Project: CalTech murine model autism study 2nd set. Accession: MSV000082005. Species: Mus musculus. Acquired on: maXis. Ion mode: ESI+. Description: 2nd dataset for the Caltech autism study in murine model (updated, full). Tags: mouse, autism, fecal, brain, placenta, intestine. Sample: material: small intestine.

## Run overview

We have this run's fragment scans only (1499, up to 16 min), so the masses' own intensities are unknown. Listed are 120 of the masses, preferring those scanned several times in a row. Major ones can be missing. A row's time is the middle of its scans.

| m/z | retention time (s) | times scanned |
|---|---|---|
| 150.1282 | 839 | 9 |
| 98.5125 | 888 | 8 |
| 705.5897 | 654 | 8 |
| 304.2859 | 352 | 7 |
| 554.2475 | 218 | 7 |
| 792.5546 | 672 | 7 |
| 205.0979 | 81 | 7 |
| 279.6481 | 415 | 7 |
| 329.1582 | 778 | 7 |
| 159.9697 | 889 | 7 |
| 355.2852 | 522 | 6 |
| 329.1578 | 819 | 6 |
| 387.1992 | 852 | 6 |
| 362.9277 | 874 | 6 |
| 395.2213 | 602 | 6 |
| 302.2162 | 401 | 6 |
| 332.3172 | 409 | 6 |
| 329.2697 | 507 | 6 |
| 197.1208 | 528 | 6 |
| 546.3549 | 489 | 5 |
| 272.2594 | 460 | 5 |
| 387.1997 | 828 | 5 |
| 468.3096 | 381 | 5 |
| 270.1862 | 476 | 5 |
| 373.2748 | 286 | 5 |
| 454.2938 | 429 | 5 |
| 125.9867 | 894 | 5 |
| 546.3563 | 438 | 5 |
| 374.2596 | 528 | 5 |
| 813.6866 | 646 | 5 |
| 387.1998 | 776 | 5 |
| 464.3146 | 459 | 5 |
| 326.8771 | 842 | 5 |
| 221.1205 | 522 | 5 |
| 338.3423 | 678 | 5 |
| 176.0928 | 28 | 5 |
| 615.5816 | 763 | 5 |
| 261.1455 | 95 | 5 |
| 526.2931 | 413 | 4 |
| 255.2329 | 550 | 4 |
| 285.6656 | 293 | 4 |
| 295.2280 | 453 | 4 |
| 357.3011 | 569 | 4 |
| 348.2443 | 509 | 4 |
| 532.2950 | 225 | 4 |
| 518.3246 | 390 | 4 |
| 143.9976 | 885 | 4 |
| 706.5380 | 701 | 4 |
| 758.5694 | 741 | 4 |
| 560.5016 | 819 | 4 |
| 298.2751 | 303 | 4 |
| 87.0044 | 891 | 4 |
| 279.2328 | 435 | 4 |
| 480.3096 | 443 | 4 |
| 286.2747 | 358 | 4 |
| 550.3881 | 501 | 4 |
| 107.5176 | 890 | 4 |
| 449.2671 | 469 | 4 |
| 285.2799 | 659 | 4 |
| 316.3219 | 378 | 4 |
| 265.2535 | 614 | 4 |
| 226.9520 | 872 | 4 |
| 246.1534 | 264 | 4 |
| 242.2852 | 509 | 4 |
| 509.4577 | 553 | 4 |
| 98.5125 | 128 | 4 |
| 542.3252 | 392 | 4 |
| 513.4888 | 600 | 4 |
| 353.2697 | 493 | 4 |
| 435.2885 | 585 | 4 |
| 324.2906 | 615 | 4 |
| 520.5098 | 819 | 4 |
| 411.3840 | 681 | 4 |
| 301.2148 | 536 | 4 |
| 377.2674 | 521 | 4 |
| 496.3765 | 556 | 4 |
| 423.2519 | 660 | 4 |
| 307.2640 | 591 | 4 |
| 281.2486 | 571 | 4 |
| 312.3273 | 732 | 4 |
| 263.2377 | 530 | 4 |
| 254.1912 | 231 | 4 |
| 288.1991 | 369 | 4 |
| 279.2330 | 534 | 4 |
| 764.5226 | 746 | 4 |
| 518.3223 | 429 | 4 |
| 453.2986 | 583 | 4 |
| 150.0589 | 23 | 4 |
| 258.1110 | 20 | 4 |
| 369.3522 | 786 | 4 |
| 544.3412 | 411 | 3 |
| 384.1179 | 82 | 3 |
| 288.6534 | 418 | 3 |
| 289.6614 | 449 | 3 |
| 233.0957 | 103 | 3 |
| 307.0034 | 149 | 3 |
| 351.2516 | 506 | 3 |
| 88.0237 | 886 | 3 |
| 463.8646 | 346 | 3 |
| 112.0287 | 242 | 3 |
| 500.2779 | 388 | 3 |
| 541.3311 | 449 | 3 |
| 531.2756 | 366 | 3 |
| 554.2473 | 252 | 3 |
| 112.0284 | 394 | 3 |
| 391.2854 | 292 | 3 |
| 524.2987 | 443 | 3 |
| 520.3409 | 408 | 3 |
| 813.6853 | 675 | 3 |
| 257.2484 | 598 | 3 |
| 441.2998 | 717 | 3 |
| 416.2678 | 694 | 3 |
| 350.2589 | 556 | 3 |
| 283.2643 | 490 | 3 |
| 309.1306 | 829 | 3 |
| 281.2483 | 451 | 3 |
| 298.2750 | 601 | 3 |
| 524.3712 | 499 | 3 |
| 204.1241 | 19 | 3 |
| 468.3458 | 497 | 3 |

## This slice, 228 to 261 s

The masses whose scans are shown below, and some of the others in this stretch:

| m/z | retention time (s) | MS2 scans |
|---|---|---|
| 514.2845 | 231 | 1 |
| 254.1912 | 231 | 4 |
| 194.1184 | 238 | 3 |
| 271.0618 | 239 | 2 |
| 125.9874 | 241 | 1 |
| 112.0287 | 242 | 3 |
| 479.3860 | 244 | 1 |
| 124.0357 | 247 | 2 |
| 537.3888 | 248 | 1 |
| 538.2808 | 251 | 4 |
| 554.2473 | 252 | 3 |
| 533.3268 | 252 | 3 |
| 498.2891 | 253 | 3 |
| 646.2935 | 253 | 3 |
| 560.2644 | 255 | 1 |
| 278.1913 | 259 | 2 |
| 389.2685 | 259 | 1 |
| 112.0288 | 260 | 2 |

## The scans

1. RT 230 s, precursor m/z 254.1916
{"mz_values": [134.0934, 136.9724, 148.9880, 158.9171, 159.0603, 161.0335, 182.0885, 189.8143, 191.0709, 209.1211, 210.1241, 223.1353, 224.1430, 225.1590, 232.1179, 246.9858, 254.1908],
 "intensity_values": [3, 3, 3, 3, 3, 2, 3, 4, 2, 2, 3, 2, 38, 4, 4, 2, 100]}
Tentative composition C18H24N+. This scan alone may not settle the call.
Peaks:
254.1908: C18H24N+ (precursor)
224.1430: C16H18N+ (loss of C2H6)

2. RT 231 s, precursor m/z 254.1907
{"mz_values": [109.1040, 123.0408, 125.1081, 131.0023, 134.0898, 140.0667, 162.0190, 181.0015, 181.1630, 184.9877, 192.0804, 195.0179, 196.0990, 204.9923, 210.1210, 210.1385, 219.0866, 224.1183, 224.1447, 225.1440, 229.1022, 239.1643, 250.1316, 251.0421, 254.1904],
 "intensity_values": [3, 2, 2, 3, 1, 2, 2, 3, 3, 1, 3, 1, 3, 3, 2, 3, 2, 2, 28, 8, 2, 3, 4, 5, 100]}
Tentative composition C18H24N+.

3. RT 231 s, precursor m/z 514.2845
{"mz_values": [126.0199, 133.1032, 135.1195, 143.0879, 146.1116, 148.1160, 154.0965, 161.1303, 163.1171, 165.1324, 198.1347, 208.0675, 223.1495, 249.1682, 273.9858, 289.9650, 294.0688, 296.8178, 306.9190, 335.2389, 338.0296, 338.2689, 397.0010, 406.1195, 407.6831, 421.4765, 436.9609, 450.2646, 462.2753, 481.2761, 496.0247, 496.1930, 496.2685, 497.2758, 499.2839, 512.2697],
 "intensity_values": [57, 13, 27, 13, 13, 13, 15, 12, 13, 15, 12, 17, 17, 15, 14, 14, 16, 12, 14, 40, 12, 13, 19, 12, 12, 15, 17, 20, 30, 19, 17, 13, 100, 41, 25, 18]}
Tentative composition C26H44NO7S+. Much of the strong signal is not assigned to this ion.

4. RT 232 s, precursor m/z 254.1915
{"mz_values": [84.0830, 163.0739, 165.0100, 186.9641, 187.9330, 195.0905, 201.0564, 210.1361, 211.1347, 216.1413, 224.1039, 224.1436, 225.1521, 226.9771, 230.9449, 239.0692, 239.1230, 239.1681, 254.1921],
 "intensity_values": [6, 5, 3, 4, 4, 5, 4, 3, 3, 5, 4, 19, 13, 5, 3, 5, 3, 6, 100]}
Tentative composition C18H24N+.

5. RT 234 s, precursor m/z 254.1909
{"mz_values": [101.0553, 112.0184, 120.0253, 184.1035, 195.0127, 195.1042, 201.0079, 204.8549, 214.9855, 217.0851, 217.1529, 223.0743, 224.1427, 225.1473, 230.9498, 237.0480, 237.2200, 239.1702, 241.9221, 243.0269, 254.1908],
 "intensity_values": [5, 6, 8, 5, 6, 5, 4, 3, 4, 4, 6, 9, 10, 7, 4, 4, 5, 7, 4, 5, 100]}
Tentative composition C18H24N+.

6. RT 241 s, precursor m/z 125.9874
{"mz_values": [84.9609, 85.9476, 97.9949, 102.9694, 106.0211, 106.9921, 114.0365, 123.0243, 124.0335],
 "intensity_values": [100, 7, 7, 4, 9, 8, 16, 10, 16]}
Likely inorganic or metal-containing ion.

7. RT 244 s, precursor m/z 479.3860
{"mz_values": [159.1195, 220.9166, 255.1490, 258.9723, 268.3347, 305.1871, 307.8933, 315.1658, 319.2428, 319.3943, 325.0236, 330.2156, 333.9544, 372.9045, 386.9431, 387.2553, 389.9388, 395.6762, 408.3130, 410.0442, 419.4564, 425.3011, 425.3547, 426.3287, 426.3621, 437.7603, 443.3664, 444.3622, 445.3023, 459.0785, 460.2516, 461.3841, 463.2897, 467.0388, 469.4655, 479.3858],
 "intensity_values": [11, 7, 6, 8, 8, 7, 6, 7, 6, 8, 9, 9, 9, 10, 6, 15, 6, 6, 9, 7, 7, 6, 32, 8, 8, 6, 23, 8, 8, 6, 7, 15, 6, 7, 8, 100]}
Likely Putrescine-CA, CC(CCC(=O)NCCCCN)C1CCC2C3C(O)CC4CC(O)CCC4(C)C3CC(O)C12C or a close isomer (C28H50N2O4, [M+H]+).

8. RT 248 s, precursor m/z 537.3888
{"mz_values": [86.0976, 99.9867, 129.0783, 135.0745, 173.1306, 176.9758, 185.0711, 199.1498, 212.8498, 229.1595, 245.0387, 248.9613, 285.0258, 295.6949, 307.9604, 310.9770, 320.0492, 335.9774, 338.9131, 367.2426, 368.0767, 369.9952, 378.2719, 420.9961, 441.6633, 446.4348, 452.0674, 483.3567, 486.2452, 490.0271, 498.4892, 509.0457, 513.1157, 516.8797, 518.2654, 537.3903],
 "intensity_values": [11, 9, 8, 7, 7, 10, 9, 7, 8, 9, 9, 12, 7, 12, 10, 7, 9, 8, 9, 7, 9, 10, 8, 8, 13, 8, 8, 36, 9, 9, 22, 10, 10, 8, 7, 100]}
Tentative composition C30H53N2O6+. This scan alone may not settle the call.

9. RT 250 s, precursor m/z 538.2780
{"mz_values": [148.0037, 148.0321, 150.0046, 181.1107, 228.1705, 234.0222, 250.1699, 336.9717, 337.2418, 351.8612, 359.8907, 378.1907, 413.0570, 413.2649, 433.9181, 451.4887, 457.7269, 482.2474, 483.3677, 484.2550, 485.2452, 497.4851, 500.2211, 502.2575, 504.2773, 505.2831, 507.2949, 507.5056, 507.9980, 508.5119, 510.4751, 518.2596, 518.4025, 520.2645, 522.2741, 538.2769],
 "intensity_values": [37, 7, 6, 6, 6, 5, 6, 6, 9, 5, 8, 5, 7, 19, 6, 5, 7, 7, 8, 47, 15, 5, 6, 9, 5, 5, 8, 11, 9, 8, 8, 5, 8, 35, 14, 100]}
Precursor loses 2 H2O to 502.2575. Formula candidates: C26H40N3O9+, score 0.43.

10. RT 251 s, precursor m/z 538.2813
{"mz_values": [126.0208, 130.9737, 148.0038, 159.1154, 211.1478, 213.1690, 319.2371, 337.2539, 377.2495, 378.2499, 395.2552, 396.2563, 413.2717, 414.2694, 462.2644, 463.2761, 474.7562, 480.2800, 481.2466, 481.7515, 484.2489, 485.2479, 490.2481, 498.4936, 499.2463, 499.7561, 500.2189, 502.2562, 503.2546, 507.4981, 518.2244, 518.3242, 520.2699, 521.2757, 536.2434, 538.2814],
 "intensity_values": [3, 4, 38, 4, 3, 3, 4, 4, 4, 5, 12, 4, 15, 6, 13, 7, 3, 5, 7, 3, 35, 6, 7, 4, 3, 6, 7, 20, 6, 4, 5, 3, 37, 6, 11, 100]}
The ion is C26H45NNaO7S+. Likely class: Steroids and steroid derivatives.
Peaks:
538.2814: C26H45NNaO7S+ (precursor)
520.2699: C26H43NNaO6S+ (loss of H2O)
481.2466: C23H40NNaO6S+•
480.2800: C26H42NO5S+
463.2761: C26H41NO4S+•
462.2644: C24H41NNaO4S+ (loss of C2H4O3)
414.2694: C22H40NO4S+ (loss of C4H5NaO3)
378.2499: C18H36NO7+ (loss of C8H9NaS)
377.2495: C21H38NaO2S+ (loss of C5H7NO5)
211.1478: C16H19+

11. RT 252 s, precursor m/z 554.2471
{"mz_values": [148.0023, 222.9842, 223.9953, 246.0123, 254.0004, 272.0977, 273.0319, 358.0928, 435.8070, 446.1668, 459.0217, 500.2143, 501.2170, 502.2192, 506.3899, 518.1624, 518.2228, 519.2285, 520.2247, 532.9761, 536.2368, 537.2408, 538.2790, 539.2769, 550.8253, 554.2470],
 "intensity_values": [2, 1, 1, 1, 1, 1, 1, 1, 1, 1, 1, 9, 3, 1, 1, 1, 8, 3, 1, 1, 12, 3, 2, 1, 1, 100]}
Precursor loses H2O to 536.2368, 3 H2O to 500.2143.

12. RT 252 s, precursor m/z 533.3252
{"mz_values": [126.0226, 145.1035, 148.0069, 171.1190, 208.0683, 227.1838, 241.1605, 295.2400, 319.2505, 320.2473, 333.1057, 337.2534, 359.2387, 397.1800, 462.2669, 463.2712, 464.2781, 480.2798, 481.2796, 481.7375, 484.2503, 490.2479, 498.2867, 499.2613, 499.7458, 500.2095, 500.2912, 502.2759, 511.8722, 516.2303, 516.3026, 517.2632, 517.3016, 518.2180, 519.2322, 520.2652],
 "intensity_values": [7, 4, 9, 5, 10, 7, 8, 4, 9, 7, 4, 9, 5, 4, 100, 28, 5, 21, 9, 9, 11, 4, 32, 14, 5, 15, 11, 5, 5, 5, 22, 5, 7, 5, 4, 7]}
Likely Taurocholic acid, CC(CCC(=O)NCCS(=O)(=O)O)C1CCC2C3C(O)CC4CC(O)CCC4(C)C3CC(O)C12C or a close isomer (C26H45NO7S, [M+NH4]+).
Peaks:
516.3026: C26H46NO7S+ (loss of NH3)
500.2912: C25H44N2O6S+•
480.2798: C26H42NO5S+ (loss of 2 H2O + NH3)
462.2669: C26H40NO4S+
359.2387: C18H35N2O3S+ (loss of C8H14O4)
295.2400: C17H31N2O2+
227.1838: C14H27S+
148.0069: C4H6NO3S+
126.0226: C2H8NO3S+
Chance of each structure for C26H45NO7S [M+NH4]+:
Taurocholic acid, CC(CCC(=O)NCCS(=O)(=O)O)C1CCC2C3C(O)CC4CC(O)CCC4(C)C3CC(O)C12C (0.20)
CC(CCC(=O)NCCS(=O)(=O)O)C1CCC2C3(O)CCC4CC(O)CCC4(C)C3CC(O)C12C (0.09)
CC(CCC(=O)NCCS(=O)(=O)O)C1CCC2C3C(O)CC4CC(O)CCC4(C)C3(O)CCC12C (0.05)
CC1CC(O)CC2CC(O)C3C(CC(O)C4(C)C(C(C)CCC(=O)NCCS(=O)(=O)O)CCC34)C12 (0.05)
CC(CCC(=O)NCCS(=O)(=O)O)C1C(O)CC2C3C(O)CC4CC(O)CCC4(C)C3CCC21C (0.04)
other (0.57)

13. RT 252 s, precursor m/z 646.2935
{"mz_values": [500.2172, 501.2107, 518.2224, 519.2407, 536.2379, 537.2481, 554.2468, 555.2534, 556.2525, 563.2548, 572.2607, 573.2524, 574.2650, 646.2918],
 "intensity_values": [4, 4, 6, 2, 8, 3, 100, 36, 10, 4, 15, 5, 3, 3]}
Formula candidates: C34H43F3N3O4S+, score 0.25.

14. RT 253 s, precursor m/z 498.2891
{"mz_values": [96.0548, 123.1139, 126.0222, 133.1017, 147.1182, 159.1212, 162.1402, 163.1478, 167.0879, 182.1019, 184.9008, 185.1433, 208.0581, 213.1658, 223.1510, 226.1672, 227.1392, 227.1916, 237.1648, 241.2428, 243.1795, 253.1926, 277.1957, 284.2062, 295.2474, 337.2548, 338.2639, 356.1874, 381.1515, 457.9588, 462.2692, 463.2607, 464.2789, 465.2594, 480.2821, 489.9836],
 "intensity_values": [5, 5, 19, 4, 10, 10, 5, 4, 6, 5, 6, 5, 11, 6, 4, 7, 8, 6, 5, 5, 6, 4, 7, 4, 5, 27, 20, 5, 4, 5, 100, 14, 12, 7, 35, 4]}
Elutes with scan 12, and together they fit one molecule, C26H45NO7S, as [M+NH4]+ there and [M+H-H2O]+ here. That would make the ion C26H44NO6S+.
Peaks:
462.2692: C26H40NO4S+ (loss of 2 H2O)
337.2548: C24H33O+
295.2474: C19H35S+
284.2062: C16H30NOS+
237.1648: C18H21+
223.1510: C14H23S+
182.1019: C6H16NO5+
163.1478: C12H19+
159.1212: C9H19S+
133.1017: C10H13+
126.0222: C2H8NO3S+

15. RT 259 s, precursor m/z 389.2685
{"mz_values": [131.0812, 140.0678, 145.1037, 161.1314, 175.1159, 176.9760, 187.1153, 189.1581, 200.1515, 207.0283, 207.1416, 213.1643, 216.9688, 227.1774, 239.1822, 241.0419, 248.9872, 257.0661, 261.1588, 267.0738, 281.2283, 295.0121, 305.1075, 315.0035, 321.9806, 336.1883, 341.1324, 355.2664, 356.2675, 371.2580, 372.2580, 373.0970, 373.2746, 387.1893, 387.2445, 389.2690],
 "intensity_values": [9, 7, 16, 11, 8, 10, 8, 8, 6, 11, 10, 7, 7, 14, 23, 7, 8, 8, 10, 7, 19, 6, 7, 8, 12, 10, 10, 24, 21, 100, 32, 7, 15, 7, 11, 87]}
The ion is C24H37O4+. This scan alone may not settle the call.

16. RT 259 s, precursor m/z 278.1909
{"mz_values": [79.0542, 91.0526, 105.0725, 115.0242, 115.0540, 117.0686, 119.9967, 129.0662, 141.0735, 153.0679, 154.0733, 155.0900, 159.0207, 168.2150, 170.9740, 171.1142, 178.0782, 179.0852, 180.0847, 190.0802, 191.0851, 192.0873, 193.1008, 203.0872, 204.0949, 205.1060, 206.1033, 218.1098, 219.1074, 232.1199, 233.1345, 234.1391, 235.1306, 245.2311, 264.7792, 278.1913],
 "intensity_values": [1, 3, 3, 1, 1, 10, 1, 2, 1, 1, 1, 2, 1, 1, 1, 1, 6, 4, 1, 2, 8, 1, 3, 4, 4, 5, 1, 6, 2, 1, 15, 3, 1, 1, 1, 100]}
The ion is C20H24N+. This scan alone may not settle the call.

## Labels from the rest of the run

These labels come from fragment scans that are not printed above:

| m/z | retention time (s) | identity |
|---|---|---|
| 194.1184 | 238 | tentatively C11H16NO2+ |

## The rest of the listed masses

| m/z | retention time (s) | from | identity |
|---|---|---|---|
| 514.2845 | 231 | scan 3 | tentatively C26H44NO7S+ (the spectrum may be mixed) |
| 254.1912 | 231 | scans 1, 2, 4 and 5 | tentatively C18H24N+ |
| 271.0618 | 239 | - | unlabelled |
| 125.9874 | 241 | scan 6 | probably an inorganic or metal-containing ion |
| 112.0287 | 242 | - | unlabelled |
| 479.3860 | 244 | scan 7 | likely Putrescine-CA or an isomer, C28H50N2O4 [M+H]+ |
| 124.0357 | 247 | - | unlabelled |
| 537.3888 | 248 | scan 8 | tentatively C30H53N2O6+ |
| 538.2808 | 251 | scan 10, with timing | probably [M+Na]+ of the molecule that gives 533.3268 (likely Taurocholic acid or an isomer) |
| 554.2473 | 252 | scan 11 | unlabelled |
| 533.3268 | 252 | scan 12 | likely Taurocholic acid or an isomer, C26H45NO7S [M+NH4]+ |
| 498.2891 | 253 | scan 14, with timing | probably [M+H-H2O]+ of the molecule that gives 533.3268 (likely Taurocholic acid or an isomer) |
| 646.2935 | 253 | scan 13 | unlabelled |
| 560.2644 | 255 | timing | probably [M+2Na-H]+ of the molecule that gives 533.3268 (likely Taurocholic acid or an isomer) |
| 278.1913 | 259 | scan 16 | probably C20H24N+ |
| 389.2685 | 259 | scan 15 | probably C24H37O4+ |
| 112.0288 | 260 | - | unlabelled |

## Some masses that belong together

- At 252 s, 4 masses probably come from one molecule, likely Taurocholic acid or an isomer (C26H45NO7S): 533.3268 [M+NH4]+, 538.2808 [M+Na]+, 498.2891 [M+H-H2O]+ and 560.2644 [M+2Na-H]+.